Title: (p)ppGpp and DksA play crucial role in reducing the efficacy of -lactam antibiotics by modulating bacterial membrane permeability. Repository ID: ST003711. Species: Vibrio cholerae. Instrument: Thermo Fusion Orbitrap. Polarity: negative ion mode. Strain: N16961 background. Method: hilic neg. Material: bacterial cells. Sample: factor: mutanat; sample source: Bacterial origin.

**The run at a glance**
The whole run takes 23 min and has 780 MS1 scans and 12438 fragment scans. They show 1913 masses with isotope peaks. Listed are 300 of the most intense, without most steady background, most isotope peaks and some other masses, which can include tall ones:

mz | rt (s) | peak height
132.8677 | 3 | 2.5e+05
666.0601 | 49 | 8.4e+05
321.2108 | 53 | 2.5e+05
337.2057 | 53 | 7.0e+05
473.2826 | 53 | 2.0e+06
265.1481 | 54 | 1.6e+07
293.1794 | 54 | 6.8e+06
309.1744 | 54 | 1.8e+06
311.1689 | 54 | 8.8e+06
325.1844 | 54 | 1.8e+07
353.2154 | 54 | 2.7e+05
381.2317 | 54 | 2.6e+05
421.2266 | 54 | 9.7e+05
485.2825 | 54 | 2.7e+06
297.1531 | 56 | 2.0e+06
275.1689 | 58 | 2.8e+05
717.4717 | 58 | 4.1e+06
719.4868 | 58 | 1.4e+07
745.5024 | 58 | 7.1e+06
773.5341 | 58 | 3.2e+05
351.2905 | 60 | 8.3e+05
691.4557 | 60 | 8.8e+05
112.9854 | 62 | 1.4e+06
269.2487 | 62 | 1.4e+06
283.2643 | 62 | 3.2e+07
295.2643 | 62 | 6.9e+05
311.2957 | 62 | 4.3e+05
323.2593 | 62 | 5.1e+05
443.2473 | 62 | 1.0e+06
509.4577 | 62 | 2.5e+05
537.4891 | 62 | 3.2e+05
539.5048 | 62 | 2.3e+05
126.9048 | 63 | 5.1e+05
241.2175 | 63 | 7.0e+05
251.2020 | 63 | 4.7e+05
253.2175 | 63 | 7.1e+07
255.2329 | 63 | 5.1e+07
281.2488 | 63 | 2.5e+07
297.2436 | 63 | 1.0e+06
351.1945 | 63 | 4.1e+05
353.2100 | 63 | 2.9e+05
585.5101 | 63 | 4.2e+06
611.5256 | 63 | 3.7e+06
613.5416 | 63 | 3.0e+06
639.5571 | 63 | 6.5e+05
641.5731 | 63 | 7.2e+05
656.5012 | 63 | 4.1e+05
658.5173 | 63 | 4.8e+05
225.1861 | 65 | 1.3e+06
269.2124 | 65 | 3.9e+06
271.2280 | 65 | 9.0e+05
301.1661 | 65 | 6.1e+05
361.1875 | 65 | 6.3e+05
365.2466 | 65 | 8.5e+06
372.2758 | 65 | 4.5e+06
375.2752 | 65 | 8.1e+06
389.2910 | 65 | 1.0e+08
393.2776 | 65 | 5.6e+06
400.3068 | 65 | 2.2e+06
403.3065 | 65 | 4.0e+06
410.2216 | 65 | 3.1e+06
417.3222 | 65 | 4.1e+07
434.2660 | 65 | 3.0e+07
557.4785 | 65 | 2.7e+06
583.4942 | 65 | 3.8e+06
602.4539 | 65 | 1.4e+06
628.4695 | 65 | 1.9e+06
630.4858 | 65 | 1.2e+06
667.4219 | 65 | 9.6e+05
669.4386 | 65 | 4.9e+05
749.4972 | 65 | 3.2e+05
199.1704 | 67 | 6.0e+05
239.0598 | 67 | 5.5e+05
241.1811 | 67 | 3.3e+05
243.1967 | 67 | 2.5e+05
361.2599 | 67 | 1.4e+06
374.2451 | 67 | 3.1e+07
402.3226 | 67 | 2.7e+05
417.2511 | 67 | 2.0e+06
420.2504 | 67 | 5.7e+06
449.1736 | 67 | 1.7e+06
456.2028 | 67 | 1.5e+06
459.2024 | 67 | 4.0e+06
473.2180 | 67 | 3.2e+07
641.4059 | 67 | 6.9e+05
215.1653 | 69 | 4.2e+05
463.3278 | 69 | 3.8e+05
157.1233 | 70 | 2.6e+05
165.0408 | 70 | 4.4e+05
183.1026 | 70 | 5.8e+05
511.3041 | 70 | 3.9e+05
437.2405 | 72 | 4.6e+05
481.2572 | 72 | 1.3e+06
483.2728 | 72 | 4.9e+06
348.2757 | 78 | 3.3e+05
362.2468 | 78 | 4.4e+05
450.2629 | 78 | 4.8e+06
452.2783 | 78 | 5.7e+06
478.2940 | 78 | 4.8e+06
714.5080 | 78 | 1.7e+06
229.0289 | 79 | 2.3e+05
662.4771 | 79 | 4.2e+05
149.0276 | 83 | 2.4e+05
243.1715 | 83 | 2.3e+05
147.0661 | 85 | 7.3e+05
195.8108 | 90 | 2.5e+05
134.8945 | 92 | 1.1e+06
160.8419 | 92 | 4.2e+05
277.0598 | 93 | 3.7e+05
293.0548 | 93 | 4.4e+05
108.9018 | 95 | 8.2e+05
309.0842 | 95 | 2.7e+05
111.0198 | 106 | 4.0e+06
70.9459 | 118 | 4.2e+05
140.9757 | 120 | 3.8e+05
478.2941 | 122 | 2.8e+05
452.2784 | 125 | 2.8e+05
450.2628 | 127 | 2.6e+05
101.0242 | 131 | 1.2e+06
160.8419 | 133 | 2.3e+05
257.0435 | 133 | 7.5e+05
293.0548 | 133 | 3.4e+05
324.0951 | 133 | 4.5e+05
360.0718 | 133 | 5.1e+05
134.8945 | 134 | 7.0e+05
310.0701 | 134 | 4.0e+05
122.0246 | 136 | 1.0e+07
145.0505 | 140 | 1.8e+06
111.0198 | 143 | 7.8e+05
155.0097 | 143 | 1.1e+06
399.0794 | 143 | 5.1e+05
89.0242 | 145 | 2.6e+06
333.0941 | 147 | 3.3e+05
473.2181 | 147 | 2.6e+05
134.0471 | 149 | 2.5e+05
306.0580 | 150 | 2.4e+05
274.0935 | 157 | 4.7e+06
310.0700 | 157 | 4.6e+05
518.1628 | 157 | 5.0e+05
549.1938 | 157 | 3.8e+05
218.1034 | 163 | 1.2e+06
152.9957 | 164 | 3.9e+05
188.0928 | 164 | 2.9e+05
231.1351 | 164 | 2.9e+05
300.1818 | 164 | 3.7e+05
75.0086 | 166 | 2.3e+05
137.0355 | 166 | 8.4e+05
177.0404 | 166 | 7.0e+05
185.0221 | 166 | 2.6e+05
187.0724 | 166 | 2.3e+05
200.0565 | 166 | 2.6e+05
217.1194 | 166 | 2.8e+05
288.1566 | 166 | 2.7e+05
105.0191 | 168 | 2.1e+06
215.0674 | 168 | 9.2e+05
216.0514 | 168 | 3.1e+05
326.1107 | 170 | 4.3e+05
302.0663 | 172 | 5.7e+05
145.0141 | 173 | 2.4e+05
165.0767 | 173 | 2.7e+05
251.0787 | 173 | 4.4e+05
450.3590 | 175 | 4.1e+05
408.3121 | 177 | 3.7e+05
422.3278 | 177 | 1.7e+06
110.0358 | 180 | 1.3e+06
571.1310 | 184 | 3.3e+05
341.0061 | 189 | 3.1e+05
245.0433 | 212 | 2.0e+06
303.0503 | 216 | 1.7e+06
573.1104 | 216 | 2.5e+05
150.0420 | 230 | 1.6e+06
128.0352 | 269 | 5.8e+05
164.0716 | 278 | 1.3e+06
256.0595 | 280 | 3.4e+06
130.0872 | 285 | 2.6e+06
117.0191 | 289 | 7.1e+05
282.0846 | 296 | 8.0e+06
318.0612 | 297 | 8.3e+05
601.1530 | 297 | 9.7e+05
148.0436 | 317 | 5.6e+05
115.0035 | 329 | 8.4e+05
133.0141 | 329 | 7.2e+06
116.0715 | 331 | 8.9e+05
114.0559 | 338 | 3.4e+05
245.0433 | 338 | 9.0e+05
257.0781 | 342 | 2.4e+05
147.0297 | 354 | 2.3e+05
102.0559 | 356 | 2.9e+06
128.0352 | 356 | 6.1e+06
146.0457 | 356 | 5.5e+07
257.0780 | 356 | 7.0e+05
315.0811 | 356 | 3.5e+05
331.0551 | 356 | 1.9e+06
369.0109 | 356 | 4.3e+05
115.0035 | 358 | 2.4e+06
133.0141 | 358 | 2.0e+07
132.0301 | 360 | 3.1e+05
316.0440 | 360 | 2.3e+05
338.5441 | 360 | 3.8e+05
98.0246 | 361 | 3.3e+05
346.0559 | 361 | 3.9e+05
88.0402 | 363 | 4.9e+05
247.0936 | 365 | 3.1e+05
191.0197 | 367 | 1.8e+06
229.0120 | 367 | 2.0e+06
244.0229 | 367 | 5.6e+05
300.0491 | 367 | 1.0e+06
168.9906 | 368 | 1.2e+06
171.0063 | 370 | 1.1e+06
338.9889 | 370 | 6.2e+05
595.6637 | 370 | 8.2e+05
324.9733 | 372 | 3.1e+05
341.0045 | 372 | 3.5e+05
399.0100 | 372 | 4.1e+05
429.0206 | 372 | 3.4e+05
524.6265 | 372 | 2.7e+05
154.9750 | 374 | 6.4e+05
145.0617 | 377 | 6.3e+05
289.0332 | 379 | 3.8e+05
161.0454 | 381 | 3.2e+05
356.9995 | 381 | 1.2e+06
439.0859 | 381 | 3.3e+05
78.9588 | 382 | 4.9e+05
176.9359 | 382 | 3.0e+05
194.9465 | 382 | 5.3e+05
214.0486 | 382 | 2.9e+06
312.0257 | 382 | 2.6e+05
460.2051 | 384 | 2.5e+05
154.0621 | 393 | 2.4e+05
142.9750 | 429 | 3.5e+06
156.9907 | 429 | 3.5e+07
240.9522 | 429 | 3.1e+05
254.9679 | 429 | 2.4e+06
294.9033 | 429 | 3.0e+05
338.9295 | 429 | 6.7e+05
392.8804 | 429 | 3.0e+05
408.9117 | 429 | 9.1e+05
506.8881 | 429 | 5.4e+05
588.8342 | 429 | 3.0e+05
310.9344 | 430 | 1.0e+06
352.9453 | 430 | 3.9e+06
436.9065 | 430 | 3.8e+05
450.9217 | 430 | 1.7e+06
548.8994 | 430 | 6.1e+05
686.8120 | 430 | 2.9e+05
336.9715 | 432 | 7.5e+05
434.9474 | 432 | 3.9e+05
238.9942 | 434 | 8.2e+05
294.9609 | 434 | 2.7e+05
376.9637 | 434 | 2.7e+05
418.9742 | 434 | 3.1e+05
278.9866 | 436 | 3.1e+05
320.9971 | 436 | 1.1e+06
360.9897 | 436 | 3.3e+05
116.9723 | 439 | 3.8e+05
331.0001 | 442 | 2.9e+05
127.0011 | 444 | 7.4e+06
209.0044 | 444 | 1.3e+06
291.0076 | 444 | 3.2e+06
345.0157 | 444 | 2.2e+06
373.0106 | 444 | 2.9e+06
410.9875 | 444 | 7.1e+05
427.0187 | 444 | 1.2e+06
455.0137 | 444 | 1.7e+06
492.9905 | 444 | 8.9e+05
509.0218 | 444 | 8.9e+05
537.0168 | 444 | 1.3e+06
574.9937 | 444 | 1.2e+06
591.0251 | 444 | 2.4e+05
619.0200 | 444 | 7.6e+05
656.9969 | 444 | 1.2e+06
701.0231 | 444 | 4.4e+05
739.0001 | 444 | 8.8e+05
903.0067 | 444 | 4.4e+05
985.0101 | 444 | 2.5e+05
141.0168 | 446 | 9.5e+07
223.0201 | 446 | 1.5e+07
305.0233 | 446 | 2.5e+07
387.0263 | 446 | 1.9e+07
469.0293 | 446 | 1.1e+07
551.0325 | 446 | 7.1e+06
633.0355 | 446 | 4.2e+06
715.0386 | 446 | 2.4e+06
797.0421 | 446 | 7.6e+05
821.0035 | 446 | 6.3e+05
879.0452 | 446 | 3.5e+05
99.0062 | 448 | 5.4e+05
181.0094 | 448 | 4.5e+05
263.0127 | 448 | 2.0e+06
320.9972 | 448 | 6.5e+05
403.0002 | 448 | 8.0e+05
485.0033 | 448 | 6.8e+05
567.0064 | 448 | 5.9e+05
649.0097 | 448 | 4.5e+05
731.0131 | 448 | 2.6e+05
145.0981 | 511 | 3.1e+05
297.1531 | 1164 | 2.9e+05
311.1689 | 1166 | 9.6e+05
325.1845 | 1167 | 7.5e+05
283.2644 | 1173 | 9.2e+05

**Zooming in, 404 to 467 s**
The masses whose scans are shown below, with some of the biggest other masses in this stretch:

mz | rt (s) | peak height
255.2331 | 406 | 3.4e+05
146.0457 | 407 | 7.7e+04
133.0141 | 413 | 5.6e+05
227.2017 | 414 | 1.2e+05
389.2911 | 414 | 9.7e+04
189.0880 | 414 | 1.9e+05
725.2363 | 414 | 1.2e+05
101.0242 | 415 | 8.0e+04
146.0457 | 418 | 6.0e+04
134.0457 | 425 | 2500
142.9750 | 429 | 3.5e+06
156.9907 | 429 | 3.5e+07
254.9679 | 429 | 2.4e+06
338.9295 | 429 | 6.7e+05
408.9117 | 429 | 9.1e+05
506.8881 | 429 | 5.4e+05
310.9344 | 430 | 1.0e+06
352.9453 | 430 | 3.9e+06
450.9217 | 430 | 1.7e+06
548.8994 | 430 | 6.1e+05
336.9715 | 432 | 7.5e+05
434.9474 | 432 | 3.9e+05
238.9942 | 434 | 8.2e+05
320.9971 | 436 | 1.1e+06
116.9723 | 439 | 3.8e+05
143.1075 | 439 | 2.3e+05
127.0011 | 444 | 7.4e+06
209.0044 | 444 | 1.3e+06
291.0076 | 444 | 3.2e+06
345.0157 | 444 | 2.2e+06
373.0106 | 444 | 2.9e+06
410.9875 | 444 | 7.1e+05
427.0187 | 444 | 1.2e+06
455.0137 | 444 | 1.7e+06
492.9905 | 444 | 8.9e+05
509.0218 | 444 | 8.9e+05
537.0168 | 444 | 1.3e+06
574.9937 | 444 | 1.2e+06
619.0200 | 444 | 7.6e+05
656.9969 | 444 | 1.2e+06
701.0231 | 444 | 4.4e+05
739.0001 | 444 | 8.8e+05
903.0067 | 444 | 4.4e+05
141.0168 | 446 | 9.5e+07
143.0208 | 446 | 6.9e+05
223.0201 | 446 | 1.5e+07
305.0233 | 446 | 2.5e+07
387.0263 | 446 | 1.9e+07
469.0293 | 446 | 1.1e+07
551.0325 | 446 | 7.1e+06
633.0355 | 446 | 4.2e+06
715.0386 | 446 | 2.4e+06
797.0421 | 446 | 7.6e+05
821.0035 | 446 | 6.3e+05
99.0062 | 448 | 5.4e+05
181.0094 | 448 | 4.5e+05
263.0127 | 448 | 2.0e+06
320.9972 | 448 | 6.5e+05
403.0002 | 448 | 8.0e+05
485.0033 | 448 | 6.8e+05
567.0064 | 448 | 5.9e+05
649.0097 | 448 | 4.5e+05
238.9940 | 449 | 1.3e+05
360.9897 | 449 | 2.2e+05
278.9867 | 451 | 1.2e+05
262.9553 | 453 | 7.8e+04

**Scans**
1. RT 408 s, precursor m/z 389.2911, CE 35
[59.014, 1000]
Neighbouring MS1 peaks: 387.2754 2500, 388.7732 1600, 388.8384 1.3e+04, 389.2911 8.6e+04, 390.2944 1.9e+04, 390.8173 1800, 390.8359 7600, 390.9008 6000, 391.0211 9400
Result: The ion is C21H41O6-. Confidence 0.98.
Peak assignments: 59.014: C2H3O2-

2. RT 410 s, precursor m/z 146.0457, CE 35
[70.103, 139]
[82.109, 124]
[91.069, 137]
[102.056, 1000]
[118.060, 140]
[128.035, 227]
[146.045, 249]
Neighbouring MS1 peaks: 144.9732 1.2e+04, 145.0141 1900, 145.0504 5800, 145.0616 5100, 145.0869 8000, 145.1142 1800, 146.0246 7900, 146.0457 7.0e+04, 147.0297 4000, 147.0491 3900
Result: Likely formula C5H9NO4 ([M-H]-, ion C5H8NO4-). Confidence 0.95.
Structure candidates for C5H9NO4 [M-H]-, most likely first: glutamic acid, NC(CCC(=O)O)C(=O)O 21% | threo-beta-Methylaspartic acid, CC(C(=O)O)C(N)C(=O)O 7% | 3-Aminopentanedioic acid, NC(CC(=O)O)CC(=O)O 3% | none of these 69%
Peak assignments: 102.056: C4H8NO2- loss of CO2 | 128.035: C5H6NO3- loss of H2O | 146.045: C5H8NO4- precursor

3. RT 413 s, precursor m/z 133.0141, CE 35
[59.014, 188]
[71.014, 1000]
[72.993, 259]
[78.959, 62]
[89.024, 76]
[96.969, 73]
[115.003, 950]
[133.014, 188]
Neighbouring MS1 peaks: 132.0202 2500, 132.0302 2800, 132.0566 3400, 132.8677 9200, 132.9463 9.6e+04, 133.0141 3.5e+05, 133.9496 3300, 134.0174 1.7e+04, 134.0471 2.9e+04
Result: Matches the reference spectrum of Malic acid. Formula C4H6O5, ion [M-H]-, structure O=C(O)CC(O)C(=O)O. Compound class: Organic acids and derivatives > Hydroxy acids and derivatives.
Peak assignments: 59.014: C2H3O2- acetate or sugar cross-ring ion | 71.014: C3H3O2- loss of CH2O3 | 72.993: C2HO3- loss of C2H4O2 | 89.024: C3H5O3- loss of CO2 | 115.003: C4H3O4- loss of H2O | 133.014: C4H5O5- precursor

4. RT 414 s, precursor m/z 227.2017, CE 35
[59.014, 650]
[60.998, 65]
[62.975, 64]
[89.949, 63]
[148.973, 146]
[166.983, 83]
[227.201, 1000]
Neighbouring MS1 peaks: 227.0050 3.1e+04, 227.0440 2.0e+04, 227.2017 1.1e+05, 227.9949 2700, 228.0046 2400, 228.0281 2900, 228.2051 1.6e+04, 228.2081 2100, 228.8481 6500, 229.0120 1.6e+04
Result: Likely formula C14H28O2 ([M-H]-, ion C14H27O2-). Confidence 0.92. Likely class: Fatty Acyls.
Structure candidates for C14H28O2 [M-H]-, most likely first: Dodecyl acetate, CCCCCCCCCCCCOC(C)=O 11% | Myristic acid, CCCCCCCCCCCCCC(=O)O 10% | none of these 79%
Peak assignments: 59.014: C2H3O2- | 227.201: C14H27O2- precursor

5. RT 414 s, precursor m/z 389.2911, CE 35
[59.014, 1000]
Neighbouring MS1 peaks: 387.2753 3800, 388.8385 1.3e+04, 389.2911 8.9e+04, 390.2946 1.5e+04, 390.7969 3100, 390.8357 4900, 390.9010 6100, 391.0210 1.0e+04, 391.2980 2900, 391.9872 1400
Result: The ion is C21H41O6-. Confidence 0.96.
Peak assignments: 59.014: C2H3O2-

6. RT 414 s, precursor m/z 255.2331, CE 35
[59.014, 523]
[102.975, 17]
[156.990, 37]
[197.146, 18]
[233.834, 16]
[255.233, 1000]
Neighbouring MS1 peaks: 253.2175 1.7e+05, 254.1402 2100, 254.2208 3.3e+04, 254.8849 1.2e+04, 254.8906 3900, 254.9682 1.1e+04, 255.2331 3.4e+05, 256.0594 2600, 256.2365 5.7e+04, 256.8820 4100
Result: The ion is C16H31O2-. Confidence 0.98.
Structure candidates for C16H32O2 [M-H]-, most likely first: tetradecan-2-yl acetate, CCCCCCCCCCCCC(C)OC(C)=O 9% | tetradecan-6-yl acetate, CCCCCCCCC(CCCCC)OC(C)=O 7% | tetradecan-7-yl acetate, CCCCCCCC(CCCCCC)OC(C)=O 7% | none of these 77%
Peak assignments: 59.014: C2H3O2- | 255.233: C16H31O2- precursor

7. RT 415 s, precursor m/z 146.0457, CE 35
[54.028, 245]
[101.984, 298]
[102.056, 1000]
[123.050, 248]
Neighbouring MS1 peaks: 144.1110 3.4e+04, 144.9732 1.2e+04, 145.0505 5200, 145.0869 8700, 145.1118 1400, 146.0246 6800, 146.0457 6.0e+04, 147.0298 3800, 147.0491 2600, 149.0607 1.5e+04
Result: Likely formula C5H9NO4 ([M-H]-, ion C5H8NO4-). Confidence 0.95.
Structure candidates for C5H9NO4 [M-H]-, most likely first: glutamic acid, NC(CCC(=O)O)C(=O)O 26% | 3-Aminopentanedioic acid, NC(CC(=O)O)CC(=O)O 8% | threo-beta-Methylaspartic acid, CC(C(=O)O)C(N)C(=O)O 7% | N-methyl-d-aspartic acid, CNC(CC(=O)O)C(=O)O 6% | none of these 53%
Peak assignments: 101.984: C2NO4- loss of C3H8 | 102.056: C4H8NO2- loss of CO2

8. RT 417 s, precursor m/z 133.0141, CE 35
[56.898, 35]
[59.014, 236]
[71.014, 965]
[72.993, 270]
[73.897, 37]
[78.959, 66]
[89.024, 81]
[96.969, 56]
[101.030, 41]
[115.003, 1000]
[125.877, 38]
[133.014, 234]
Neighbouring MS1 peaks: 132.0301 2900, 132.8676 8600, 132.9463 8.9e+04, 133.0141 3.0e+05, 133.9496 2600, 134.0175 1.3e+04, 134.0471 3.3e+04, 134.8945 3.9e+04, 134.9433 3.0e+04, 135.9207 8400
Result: Putatively Malic acid (C4H6O5, [M-H]-): O=C(O)CC(O)C(=O)O. Compound class: Hydroxy acids and derivatives.
Peak assignments: 59.014: C2H3O2- acetate or sugar cross-ring ion | 71.014: C3H3O2- loss of CH2O3 | 72.993: C2HO3- loss of C2H4O2 | 89.024: C3H5O3- loss of CO2 | 115.003: C4H3O4- loss of H2O | 133.014: C4H5O5- precursor

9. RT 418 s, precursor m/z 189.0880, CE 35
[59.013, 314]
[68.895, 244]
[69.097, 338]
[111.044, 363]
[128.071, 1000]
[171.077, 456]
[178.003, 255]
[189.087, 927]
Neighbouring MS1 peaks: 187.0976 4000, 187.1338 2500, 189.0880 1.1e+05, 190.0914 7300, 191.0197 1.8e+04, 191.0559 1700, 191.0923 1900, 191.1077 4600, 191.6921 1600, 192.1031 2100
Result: Likely formula C7H14N2O4 ([M-H]-, ion C7H13N2O4-). Confidence 0.96. Likely class: Carboxylic acids and derivatives.
Structure candidates for C7H14N2O4 [M-H]-, most likely first: 3,5-diaminoheptanedioic acid, NC(CC(=O)O)CC(N)CC(=O)O 21% | 2,5-diaminoheptanedioic acid, NC(CCC(N)C(=O)O)CC(=O)O 15% | 2,6-diaminopimelic acid, NC(CCCC(N)C(=O)O)C(=O)O 14% | none of these 50%
Peak assignments: 59.013: C2H3O2- | 111.044: C6H7O2- loss of CH6N2O2 | 128.071: C6H10NO2- loss of CH3NO2 | 171.077: C7H11N2O3- loss of H2O | 189.087: C7H13N2O4- precursor

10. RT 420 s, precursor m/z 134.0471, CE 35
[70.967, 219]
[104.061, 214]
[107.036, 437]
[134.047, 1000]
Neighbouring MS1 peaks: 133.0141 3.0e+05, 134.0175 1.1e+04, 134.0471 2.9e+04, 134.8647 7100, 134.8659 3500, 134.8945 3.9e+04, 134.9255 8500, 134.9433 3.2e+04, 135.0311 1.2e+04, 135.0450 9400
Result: The ion is C5H4N5-. Confidence 1.00.
Peak assignments: 107.036: C4H3N4- loss of HCN | 134.047: C5H4N5- precursor

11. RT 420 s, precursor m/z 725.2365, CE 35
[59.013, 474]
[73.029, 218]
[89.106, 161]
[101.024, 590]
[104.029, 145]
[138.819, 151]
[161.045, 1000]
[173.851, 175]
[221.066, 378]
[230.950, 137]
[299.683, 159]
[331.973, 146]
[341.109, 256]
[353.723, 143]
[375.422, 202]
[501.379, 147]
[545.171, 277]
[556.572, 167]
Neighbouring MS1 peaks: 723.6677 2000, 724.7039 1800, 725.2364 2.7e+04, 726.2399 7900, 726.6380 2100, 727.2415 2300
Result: The ion is C26H45O23-. Confidence 0.91.
Peak assignments: 59.013: C2H3O2- | 73.029: C3H5O2- | 101.024: C4H5O3- | 161.045: C6H9O5- | 221.066: C8H13O7- | 341.109: C12H21O11- | 545.171: C20H33O17-

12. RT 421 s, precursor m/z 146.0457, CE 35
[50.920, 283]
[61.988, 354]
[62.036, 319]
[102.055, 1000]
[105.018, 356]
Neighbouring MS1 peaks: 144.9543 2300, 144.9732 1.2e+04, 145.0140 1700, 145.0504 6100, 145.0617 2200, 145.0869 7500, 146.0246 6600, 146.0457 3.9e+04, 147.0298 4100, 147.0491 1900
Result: The ion is C5H8NO4-. Confidence 1.00.
Peak assignments: 102.055: C4H8NO2- loss of CO2 | 105.018: C3H5O4- loss of C2H3N

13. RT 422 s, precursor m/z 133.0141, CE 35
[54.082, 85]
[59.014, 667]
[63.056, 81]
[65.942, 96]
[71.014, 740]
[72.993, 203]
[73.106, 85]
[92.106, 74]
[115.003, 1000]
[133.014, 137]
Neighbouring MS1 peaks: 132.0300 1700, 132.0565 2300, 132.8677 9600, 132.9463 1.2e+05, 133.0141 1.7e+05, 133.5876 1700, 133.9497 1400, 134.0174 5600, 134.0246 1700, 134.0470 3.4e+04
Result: The ion is C4H5O5-. Confidence 1.00.
Peak assignments: 59.014: C2H3O2- loss of C2H2O3 | 71.014: C3H3O2- loss of CH2O3 | 72.993: C2HO3- loss of C2H4O2 | 115.003: C4H3O4- loss of H2O | 133.014: C4H5O5- precursor

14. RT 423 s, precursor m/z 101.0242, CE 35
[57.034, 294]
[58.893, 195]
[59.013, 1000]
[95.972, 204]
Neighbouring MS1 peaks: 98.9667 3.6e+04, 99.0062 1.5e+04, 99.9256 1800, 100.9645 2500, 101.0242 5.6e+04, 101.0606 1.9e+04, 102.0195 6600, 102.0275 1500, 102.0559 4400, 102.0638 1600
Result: The ion is C4H5O3-. Confidence 0.93.
Peak assignments: 57.034: C3H5O- loss of CO2 | 59.013: C2H3O2- loss of C2H2O

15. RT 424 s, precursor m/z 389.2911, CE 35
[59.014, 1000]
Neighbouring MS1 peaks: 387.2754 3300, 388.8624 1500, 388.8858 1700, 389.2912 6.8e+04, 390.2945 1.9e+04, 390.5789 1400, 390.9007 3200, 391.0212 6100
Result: The ion is C21H41O6-. Confidence 0.95.
Peak assignments: 59.014: C2H3O2-

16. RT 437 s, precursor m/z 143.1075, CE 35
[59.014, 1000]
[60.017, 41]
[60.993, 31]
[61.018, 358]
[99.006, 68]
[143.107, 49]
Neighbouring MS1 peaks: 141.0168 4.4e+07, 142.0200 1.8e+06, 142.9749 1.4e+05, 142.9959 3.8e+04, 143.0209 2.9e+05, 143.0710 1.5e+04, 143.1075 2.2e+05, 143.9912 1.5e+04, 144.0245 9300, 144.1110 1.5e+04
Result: Likely formula C8H16O2 ([M-H]-, ion C8H15O2-). Confidence 0.91.
Structure candidates for C8H16O2 [M-H]-, most likely first: Hexyl acetate, CCCCCCOC(C)=O 26% | none of these 74%
Peak assignments: 59.014: C2H3O2- loss of C6H12 | 143.107: C8H15O2- precursor

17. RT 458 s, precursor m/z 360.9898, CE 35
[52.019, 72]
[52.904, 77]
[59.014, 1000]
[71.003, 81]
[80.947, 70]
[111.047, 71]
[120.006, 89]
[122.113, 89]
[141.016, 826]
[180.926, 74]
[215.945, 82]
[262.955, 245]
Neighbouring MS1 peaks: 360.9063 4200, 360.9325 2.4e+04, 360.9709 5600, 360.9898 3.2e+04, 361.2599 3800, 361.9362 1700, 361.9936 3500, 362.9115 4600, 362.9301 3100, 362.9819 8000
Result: Likely salt cluster ion: C6H13O11PNa3-. Confidence 0.93. The spectrum may be mixed.

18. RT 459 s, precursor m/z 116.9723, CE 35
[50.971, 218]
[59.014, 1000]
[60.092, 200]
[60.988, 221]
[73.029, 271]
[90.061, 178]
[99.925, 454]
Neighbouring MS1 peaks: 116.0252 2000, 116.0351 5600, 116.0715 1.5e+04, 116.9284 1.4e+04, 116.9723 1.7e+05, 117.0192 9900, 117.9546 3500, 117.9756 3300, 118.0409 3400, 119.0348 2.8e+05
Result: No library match. No confident formula.

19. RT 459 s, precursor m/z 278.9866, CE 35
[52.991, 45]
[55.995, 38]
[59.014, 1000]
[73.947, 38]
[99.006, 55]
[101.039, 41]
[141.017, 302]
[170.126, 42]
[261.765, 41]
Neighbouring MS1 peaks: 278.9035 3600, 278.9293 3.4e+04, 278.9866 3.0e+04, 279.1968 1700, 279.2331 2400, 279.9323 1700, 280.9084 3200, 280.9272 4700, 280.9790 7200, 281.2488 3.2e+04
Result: Likely salt cluster ion: C4H10O9PNa2-. Confidence 0.97. The spectrum may be mixed.

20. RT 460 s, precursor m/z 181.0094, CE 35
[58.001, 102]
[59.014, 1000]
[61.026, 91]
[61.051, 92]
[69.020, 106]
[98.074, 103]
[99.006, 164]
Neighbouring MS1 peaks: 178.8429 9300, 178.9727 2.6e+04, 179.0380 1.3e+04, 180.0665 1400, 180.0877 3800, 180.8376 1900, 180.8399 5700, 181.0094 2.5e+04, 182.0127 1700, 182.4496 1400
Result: Likely salt cluster ion: C4H7O5Na2-. This scan alone may not settle the call. Confidence 0.95.

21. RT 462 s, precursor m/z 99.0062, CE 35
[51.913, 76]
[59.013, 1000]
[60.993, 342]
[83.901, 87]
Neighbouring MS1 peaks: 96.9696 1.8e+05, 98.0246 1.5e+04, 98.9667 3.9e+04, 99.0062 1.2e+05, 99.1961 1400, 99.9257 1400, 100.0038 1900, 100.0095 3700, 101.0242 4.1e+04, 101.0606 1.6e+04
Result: Likely salt cluster ion: C2H4O3Na-. This scan alone may not settle the call. Confidence 0.95.

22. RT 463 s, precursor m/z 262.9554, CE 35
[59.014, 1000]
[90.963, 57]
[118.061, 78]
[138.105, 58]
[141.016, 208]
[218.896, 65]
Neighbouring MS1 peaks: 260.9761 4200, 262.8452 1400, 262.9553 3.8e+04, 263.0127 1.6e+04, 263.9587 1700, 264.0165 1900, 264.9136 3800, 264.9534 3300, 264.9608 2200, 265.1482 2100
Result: Likely salt cluster ion: C4H4O6ClF3Na-. This scan alone may not settle the call. Confidence 0.95.

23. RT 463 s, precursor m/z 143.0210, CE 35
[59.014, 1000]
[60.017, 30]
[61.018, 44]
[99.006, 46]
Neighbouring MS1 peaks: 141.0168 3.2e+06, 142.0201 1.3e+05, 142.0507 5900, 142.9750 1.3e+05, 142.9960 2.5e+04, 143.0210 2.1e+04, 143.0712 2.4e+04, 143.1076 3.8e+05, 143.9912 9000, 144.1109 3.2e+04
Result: Ion formula probably C3H3N4O3-. Confidence 0.58. The spectrum may be mixed.

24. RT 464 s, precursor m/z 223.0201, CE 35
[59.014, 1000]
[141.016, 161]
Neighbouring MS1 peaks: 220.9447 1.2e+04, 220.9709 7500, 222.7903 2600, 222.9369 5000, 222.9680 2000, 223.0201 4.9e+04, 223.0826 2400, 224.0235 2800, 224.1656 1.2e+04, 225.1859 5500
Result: Likely salt cluster ion: C6H9O6Na2-. This scan alone may not settle the call. Confidence 0.95.

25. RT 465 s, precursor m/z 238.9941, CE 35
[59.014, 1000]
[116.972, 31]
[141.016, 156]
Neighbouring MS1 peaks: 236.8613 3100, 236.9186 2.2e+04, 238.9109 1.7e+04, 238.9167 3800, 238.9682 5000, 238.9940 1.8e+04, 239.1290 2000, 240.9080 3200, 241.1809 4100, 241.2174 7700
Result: Likely salt cluster ion: C4H9O8PNa-. Confidence 0.97. The spectrum may be mixed.

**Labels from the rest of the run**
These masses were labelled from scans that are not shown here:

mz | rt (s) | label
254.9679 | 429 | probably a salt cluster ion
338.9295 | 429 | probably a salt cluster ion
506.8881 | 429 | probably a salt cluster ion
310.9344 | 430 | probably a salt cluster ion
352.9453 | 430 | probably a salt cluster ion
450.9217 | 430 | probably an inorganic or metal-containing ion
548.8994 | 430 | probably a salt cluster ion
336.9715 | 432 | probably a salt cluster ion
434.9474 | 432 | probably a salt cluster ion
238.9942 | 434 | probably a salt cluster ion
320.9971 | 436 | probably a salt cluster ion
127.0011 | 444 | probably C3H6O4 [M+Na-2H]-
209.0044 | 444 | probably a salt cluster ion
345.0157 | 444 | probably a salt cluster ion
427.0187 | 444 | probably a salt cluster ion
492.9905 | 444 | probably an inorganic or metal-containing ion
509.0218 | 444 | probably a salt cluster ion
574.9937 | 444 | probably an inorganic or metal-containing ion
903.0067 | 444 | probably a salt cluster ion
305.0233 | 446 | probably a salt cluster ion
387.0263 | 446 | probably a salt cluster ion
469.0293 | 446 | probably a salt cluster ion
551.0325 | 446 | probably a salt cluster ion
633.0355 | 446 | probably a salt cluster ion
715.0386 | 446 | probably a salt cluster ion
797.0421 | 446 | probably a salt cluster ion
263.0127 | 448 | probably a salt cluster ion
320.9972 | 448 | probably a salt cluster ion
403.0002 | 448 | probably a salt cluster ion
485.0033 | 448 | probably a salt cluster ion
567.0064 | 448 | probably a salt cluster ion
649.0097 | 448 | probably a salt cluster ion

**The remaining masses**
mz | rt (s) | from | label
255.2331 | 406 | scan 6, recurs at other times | C16H31O2- (perhaps background, or a peak's tail)
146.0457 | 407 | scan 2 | probably C5H9NO4 [M-H]-
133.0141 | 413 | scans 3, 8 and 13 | putatively Malic acid, C4H6O5 [M-H]-
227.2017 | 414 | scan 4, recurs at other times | probably C14H28O2 [M-H]- (perhaps background, or a peak's tail)
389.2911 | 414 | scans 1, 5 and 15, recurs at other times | C21H41O6- (perhaps background, or a peak's tail)
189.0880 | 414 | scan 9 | probably C7H14N2O4 [M-H]-
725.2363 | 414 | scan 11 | C26H45O23-
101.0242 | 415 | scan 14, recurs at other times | C4H5O3- (perhaps background, or a peak's tail)
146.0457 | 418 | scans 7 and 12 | probably C5H9NO4 [M-H]-
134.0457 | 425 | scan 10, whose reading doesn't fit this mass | no label
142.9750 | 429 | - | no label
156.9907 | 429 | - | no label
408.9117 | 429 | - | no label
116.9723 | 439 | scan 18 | no label
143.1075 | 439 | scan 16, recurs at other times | probably C8H16O2 [M-H]- (perhaps background, or a peak's tail)
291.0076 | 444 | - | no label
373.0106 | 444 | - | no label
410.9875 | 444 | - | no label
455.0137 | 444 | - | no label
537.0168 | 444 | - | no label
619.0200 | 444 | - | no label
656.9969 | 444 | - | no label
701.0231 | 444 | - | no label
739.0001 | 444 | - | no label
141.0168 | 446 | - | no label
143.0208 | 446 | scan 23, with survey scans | probably an isotope peak of 141.0168, and not the ion that its scan alone suggests
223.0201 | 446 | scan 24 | probably a salt cluster ion
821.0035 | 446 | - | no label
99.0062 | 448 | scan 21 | probably a salt cluster ion
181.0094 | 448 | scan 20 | probably a salt cluster ion
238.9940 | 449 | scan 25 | probably a salt cluster ion
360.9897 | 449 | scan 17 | probably a salt cluster ion
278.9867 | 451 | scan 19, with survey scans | probably an isotope peak of 276.9919
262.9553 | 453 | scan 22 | probably a salt cluster ion